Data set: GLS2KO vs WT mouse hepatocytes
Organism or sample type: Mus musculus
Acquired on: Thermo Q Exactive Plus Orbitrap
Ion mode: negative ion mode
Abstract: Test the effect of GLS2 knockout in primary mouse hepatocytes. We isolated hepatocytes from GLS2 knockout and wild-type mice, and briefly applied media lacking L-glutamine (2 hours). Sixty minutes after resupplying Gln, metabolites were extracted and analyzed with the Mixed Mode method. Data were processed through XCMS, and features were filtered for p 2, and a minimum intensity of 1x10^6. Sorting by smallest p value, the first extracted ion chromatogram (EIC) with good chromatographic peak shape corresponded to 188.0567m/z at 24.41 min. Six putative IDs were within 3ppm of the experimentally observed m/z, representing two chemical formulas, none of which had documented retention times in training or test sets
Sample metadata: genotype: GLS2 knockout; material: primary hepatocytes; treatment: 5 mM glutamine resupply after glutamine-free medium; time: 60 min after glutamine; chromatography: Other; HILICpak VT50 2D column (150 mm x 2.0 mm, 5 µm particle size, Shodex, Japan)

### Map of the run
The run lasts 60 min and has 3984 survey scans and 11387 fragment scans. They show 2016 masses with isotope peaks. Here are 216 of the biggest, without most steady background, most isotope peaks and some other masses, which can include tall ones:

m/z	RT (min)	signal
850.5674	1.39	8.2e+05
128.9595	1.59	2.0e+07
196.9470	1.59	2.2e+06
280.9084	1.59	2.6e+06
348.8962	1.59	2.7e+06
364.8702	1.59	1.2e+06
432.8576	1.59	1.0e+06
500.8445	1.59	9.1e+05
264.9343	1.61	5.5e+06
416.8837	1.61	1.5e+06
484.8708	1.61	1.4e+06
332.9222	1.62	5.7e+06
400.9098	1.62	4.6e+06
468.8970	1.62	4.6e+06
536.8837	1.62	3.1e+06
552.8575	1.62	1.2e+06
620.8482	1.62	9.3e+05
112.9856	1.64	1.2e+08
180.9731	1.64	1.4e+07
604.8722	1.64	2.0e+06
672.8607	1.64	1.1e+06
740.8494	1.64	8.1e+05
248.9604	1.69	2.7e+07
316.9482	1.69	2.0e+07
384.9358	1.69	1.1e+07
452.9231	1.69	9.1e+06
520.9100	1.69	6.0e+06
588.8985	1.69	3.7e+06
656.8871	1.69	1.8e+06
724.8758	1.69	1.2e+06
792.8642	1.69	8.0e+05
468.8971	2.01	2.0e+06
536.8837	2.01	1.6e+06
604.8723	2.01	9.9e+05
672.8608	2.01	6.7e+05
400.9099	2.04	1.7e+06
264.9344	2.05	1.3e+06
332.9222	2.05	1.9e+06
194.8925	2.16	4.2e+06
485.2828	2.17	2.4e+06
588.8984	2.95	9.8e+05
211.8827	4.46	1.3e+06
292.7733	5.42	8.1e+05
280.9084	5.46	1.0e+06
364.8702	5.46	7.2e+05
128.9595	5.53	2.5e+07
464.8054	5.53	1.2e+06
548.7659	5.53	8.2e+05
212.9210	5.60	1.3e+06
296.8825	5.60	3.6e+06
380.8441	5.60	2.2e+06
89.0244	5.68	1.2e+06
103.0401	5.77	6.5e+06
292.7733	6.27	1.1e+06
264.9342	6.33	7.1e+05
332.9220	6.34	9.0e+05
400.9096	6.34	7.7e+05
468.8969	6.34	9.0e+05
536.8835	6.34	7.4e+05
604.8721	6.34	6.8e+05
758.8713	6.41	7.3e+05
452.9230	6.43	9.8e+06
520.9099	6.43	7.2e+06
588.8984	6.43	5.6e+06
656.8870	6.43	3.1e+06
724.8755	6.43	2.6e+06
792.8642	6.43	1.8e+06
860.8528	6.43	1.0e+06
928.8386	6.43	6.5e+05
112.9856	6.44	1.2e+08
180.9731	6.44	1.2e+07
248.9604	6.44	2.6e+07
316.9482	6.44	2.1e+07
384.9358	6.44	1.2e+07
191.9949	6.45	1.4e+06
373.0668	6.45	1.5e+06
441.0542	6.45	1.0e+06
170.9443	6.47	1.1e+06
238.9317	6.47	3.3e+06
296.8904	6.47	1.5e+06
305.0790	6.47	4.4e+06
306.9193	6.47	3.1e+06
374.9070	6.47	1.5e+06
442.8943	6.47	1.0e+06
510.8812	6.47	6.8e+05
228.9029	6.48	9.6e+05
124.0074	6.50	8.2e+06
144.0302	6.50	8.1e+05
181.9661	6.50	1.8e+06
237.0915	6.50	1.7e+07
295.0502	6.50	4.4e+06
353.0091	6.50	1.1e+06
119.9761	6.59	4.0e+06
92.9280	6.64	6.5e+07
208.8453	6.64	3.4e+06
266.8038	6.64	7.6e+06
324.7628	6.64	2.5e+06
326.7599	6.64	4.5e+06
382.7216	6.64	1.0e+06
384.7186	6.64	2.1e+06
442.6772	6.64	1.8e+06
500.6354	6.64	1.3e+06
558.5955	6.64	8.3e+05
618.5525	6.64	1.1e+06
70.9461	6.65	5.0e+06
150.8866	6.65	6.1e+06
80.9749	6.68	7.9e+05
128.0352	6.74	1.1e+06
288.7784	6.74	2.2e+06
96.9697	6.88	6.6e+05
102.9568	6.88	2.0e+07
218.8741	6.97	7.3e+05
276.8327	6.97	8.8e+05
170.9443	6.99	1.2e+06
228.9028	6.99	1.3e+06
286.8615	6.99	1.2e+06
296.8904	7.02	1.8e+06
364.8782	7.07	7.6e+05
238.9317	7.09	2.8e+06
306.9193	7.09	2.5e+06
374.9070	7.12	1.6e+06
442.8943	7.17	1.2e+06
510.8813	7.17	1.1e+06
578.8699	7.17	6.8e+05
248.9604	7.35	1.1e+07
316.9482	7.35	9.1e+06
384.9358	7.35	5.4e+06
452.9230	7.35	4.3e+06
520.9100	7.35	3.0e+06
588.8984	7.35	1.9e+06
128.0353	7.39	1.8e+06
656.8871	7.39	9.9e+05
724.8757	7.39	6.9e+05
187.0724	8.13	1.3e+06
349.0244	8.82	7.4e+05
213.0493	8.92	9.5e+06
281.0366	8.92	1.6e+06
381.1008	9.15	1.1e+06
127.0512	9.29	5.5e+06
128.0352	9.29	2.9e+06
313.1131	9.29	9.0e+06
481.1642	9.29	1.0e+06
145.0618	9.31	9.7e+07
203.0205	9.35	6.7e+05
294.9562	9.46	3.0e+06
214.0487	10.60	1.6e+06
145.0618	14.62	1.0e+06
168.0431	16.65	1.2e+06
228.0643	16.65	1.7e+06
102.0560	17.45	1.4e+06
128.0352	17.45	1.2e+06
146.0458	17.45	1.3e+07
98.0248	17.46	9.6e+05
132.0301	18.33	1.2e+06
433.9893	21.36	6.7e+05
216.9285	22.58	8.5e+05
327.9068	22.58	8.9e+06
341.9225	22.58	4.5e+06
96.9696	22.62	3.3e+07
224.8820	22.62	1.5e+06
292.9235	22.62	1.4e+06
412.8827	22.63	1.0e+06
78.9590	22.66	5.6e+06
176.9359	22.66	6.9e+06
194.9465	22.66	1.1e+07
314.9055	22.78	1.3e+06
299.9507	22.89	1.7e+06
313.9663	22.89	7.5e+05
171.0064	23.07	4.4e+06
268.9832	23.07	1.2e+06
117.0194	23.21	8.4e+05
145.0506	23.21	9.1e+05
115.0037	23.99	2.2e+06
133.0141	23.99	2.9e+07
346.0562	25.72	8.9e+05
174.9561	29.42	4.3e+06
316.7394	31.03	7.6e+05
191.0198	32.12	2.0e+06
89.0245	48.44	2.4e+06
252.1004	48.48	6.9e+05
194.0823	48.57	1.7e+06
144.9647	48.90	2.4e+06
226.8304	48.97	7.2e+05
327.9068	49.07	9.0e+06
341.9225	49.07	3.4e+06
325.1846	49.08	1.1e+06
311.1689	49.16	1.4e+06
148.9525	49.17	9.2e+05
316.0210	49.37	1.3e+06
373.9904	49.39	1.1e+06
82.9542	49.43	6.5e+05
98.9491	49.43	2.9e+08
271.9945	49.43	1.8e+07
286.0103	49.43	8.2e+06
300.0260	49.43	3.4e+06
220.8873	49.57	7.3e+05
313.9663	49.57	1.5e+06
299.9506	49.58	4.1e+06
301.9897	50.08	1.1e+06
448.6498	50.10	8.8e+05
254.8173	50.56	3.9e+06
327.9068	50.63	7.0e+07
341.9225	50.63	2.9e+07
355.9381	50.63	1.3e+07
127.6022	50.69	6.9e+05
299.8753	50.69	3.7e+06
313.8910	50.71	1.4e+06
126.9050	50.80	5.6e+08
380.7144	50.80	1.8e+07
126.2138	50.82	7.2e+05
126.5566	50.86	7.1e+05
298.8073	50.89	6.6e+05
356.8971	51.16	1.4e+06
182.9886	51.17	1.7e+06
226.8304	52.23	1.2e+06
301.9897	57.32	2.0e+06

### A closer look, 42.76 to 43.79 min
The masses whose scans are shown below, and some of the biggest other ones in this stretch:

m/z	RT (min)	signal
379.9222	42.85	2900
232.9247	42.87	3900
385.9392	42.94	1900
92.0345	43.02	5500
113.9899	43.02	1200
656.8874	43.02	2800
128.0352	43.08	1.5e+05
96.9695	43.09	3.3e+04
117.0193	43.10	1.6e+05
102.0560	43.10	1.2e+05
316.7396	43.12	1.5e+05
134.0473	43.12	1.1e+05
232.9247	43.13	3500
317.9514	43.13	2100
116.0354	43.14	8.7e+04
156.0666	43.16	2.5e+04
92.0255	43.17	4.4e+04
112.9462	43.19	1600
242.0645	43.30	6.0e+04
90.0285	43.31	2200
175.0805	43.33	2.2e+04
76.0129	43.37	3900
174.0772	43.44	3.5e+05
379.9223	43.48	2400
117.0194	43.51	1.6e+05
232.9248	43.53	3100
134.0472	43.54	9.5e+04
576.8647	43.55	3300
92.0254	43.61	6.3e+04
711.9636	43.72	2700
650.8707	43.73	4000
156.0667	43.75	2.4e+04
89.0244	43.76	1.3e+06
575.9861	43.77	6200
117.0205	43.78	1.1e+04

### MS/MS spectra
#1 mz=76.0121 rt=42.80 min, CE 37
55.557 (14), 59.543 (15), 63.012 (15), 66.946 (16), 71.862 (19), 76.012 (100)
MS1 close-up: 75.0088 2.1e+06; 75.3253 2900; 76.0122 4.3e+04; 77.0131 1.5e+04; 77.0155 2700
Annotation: Composition C2H3O3-; not identified further. What was isolated is the M+1 isotope of that ion.

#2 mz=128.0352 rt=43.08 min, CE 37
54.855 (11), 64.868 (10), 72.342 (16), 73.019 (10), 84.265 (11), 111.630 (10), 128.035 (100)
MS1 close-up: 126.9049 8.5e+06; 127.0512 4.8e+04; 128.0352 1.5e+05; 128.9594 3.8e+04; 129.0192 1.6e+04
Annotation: Composition C5H6NO3-; not identified further. A better scan would help confirm this.

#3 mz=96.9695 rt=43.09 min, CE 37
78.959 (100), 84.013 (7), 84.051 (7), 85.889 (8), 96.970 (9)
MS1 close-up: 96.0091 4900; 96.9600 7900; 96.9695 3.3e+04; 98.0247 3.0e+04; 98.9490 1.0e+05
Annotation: Likely inorganic or metal-containing ion. Estimated probability 0.65.

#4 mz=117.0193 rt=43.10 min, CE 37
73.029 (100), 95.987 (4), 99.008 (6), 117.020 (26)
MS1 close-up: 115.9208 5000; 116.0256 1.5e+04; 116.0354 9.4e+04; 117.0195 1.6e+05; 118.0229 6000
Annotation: Likely formula C4H6O4 ([M-H]-, ion C4H5O4-). Estimated probability 0.91.
Peak assignments:
117.020 = precursor
99.008 = C4H3O3-
73.029 = C3H5O2-
Chance of each structure for C4H6O4 [M-H]-:
Succinic acid, O=C(O)CCC(=O)O, p=48%
Methylmalonic acid, CC(C(=O)O)C(=O)O, p=6%
CC(O)C(=O)C(=O)O, p=5%
none of these, p=41%

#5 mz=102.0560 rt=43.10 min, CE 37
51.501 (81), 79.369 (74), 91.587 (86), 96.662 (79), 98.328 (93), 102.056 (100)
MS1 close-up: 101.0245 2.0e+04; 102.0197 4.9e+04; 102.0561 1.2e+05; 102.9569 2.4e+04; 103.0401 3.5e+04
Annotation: Ion formula probably C4H8NO2-. May be an in-source fragment. Much of the strong signal is not assigned to this ion.

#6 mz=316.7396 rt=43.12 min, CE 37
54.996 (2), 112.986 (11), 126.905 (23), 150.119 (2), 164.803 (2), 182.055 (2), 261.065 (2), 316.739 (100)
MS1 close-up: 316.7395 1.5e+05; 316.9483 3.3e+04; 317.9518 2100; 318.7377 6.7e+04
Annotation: Likely inorganic or metal-containing ion. Estimated probability 0.65.

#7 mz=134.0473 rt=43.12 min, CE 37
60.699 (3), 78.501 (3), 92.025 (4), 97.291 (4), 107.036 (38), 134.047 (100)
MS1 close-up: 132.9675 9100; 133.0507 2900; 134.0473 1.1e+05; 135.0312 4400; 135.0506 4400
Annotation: Adenine, Nc1nc[nH]c2ncnc1-2; C5H5N5, [M-H]-. No standard was run. Estimated probability 0.94.
Peak assignments:
134.047 = precursor
107.036 = C4H3N4-
92.025 = C4H2N3-
Chance of each structure for C5H5N5 [M-H]-:
Adenine, Nc1nc[nH]c2ncnc1-2, p=94%
none of these, p=6%

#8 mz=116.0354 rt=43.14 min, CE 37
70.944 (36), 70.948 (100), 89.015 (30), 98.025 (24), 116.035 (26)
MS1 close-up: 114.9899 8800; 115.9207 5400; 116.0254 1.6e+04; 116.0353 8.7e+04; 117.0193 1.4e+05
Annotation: Ion formula probably C4H6NO3-. Much of the strong signal is not assigned to this ion.

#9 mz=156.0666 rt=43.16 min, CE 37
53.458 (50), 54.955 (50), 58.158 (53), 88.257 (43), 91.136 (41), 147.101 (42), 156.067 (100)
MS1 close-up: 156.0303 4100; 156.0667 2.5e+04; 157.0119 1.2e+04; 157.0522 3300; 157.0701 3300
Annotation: Ion formula probably C7H10NO3-. Another ion of the same compound would help confirm this. Much of the strong signal is not assigned to this ion.

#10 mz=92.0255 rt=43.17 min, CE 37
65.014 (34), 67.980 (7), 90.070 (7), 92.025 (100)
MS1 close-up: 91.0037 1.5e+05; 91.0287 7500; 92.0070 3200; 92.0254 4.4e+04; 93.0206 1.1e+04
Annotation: Composition C4H2N3-; not identified further. May be an in-source fragment. Estimated probability 0.99.
Peak assignments:
92.025 = precursor
65.014 = C3HN2-

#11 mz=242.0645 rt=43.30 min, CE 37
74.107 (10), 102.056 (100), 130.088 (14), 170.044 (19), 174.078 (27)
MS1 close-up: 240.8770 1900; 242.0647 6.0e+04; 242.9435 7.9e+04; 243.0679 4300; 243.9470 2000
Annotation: Likely formula C7H13NO4 ([M-H+HCOONa]-, ion C8H13NNaO6-). Estimated probability 0.92. Class: Carboxylic acids and derivatives. Another ion of the same compound would help confirm this.
Peak assignments:
174.078 = C7H12NO4-
170.044 = C5H9NNaO4-
130.088 = C6H12NO2-
102.056 = C4H8NO2-

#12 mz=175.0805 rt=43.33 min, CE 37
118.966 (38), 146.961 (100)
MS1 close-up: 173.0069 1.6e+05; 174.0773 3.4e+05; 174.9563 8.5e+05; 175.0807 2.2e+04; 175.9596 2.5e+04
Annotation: Likely inorganic or metal-containing ion. Estimated probability 0.80. The spectrum may be mixed.

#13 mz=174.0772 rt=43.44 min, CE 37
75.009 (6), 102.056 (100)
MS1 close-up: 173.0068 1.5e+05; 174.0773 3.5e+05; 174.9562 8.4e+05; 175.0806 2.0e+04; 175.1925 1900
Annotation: Likely formula C7H13NO4 ([M-H]-, ion C7H12NO4-). Estimated probability 0.98.
Peak assignments:
102.056 = C4H8NO2-
75.009 = C2H3O3-

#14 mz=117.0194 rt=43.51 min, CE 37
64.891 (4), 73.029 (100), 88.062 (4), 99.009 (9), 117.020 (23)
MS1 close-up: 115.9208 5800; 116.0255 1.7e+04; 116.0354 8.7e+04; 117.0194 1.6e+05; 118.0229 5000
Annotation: Likely formula C4H6O4 ([M-H]-, ion C4H5O4-). Estimated probability 0.91.
Peak assignments:
117.020 = precursor
99.009 = C4H3O3-
73.029 = C3H5O2-
Chance of each structure for C4H6O4 [M-H]-:
Succinic acid, O=C(O)CCC(=O)O, p=11%
CC(O)C(=O)C(=O)O, p=5%
none of these, p=84%

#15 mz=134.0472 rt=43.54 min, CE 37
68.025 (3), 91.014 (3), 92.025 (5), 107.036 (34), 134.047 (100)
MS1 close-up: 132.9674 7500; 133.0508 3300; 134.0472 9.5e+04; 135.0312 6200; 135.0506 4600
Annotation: Adenine, Nc1nc[nH]c2ncnc1-2; C5H5N5, [M-H]-. No standard was run. Estimated probability 0.94.
Peak assignments:
134.047 = precursor
107.036 = C4H3N4-
92.025 = C4H2N3-
Chance of each structure for C5H5N5 [M-H]-:
Adenine, Nc1nc[nH]c2ncnc1-2, p=94%
none of these, p=6%

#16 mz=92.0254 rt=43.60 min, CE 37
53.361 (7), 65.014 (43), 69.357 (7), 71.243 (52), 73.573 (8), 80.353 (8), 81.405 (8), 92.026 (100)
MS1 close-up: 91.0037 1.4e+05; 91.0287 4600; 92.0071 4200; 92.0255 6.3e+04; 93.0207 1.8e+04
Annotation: Ion formula probably C4H2N3-. May be an in-source fragment.

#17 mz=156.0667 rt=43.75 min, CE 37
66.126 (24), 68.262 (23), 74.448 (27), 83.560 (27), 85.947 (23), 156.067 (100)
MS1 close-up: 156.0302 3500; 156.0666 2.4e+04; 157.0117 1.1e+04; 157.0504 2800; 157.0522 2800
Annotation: Ion formula probably C7H10NO3-. Another ion of the same compound would help confirm this. Much of the strong signal is not assigned to this ion.

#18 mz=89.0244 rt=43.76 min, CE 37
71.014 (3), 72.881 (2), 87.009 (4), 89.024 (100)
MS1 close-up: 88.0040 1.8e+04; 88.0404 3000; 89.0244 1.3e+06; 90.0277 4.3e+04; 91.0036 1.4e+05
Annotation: Composition C3H5O3-; not identified further.

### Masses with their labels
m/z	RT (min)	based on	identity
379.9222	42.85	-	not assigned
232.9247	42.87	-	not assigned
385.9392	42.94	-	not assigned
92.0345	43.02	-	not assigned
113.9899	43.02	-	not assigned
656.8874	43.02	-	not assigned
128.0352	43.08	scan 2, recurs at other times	probably C5H6NO3- (perhaps background, or a peak's tail)
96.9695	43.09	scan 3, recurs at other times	probably an inorganic or metal-containing ion (perhaps background, or a peak's tail)
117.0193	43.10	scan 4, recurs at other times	probably C4H6O4 [M-H]- (perhaps background, or a peak's tail)
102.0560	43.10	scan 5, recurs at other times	tentatively C4H8NO2- (the spectrum may be mixed) (perhaps background, or a peak's tail)
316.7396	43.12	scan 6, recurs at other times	probably an inorganic or metal-containing ion (perhaps background, or a peak's tail)
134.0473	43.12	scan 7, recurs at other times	Adenine, C5H5N5 [M-H]- (perhaps background, or a peak's tail)
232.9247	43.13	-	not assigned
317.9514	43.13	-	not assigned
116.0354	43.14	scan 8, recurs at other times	tentatively C4H6NO3- (the spectrum may be mixed) (perhaps background, or a peak's tail)
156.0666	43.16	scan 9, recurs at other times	tentatively C7H10NO3- (the spectrum may be mixed) (perhaps background, or a peak's tail)
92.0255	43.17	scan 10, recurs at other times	C4H2N3- (perhaps background, or a peak's tail)
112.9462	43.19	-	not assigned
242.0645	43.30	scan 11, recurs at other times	probably C7H13NO4 [M-H+HCOONa]- (perhaps background, or a peak's tail)
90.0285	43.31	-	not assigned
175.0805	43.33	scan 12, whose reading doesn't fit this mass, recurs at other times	not assigned (perhaps background, or a peak's tail)
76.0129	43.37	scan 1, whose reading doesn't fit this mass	not assigned
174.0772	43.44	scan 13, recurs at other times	probably C7H13NO4 [M-H]- (perhaps background, or a peak's tail)
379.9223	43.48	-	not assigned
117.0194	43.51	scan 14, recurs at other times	probably C4H6O4 [M-H]- (perhaps background, or a peak's tail)
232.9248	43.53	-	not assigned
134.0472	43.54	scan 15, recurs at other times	Adenine, C5H5N5 [M-H]- (perhaps background, or a peak's tail)
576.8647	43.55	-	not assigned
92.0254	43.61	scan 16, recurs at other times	tentatively C4H2N3- (perhaps background, or a peak's tail)
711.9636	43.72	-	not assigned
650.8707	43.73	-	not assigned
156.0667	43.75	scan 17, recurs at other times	tentatively C7H10NO3- (the spectrum may be mixed) (perhaps background, or a peak's tail)
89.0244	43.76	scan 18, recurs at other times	probably C3H5O3- (perhaps background, or a peak's tail)
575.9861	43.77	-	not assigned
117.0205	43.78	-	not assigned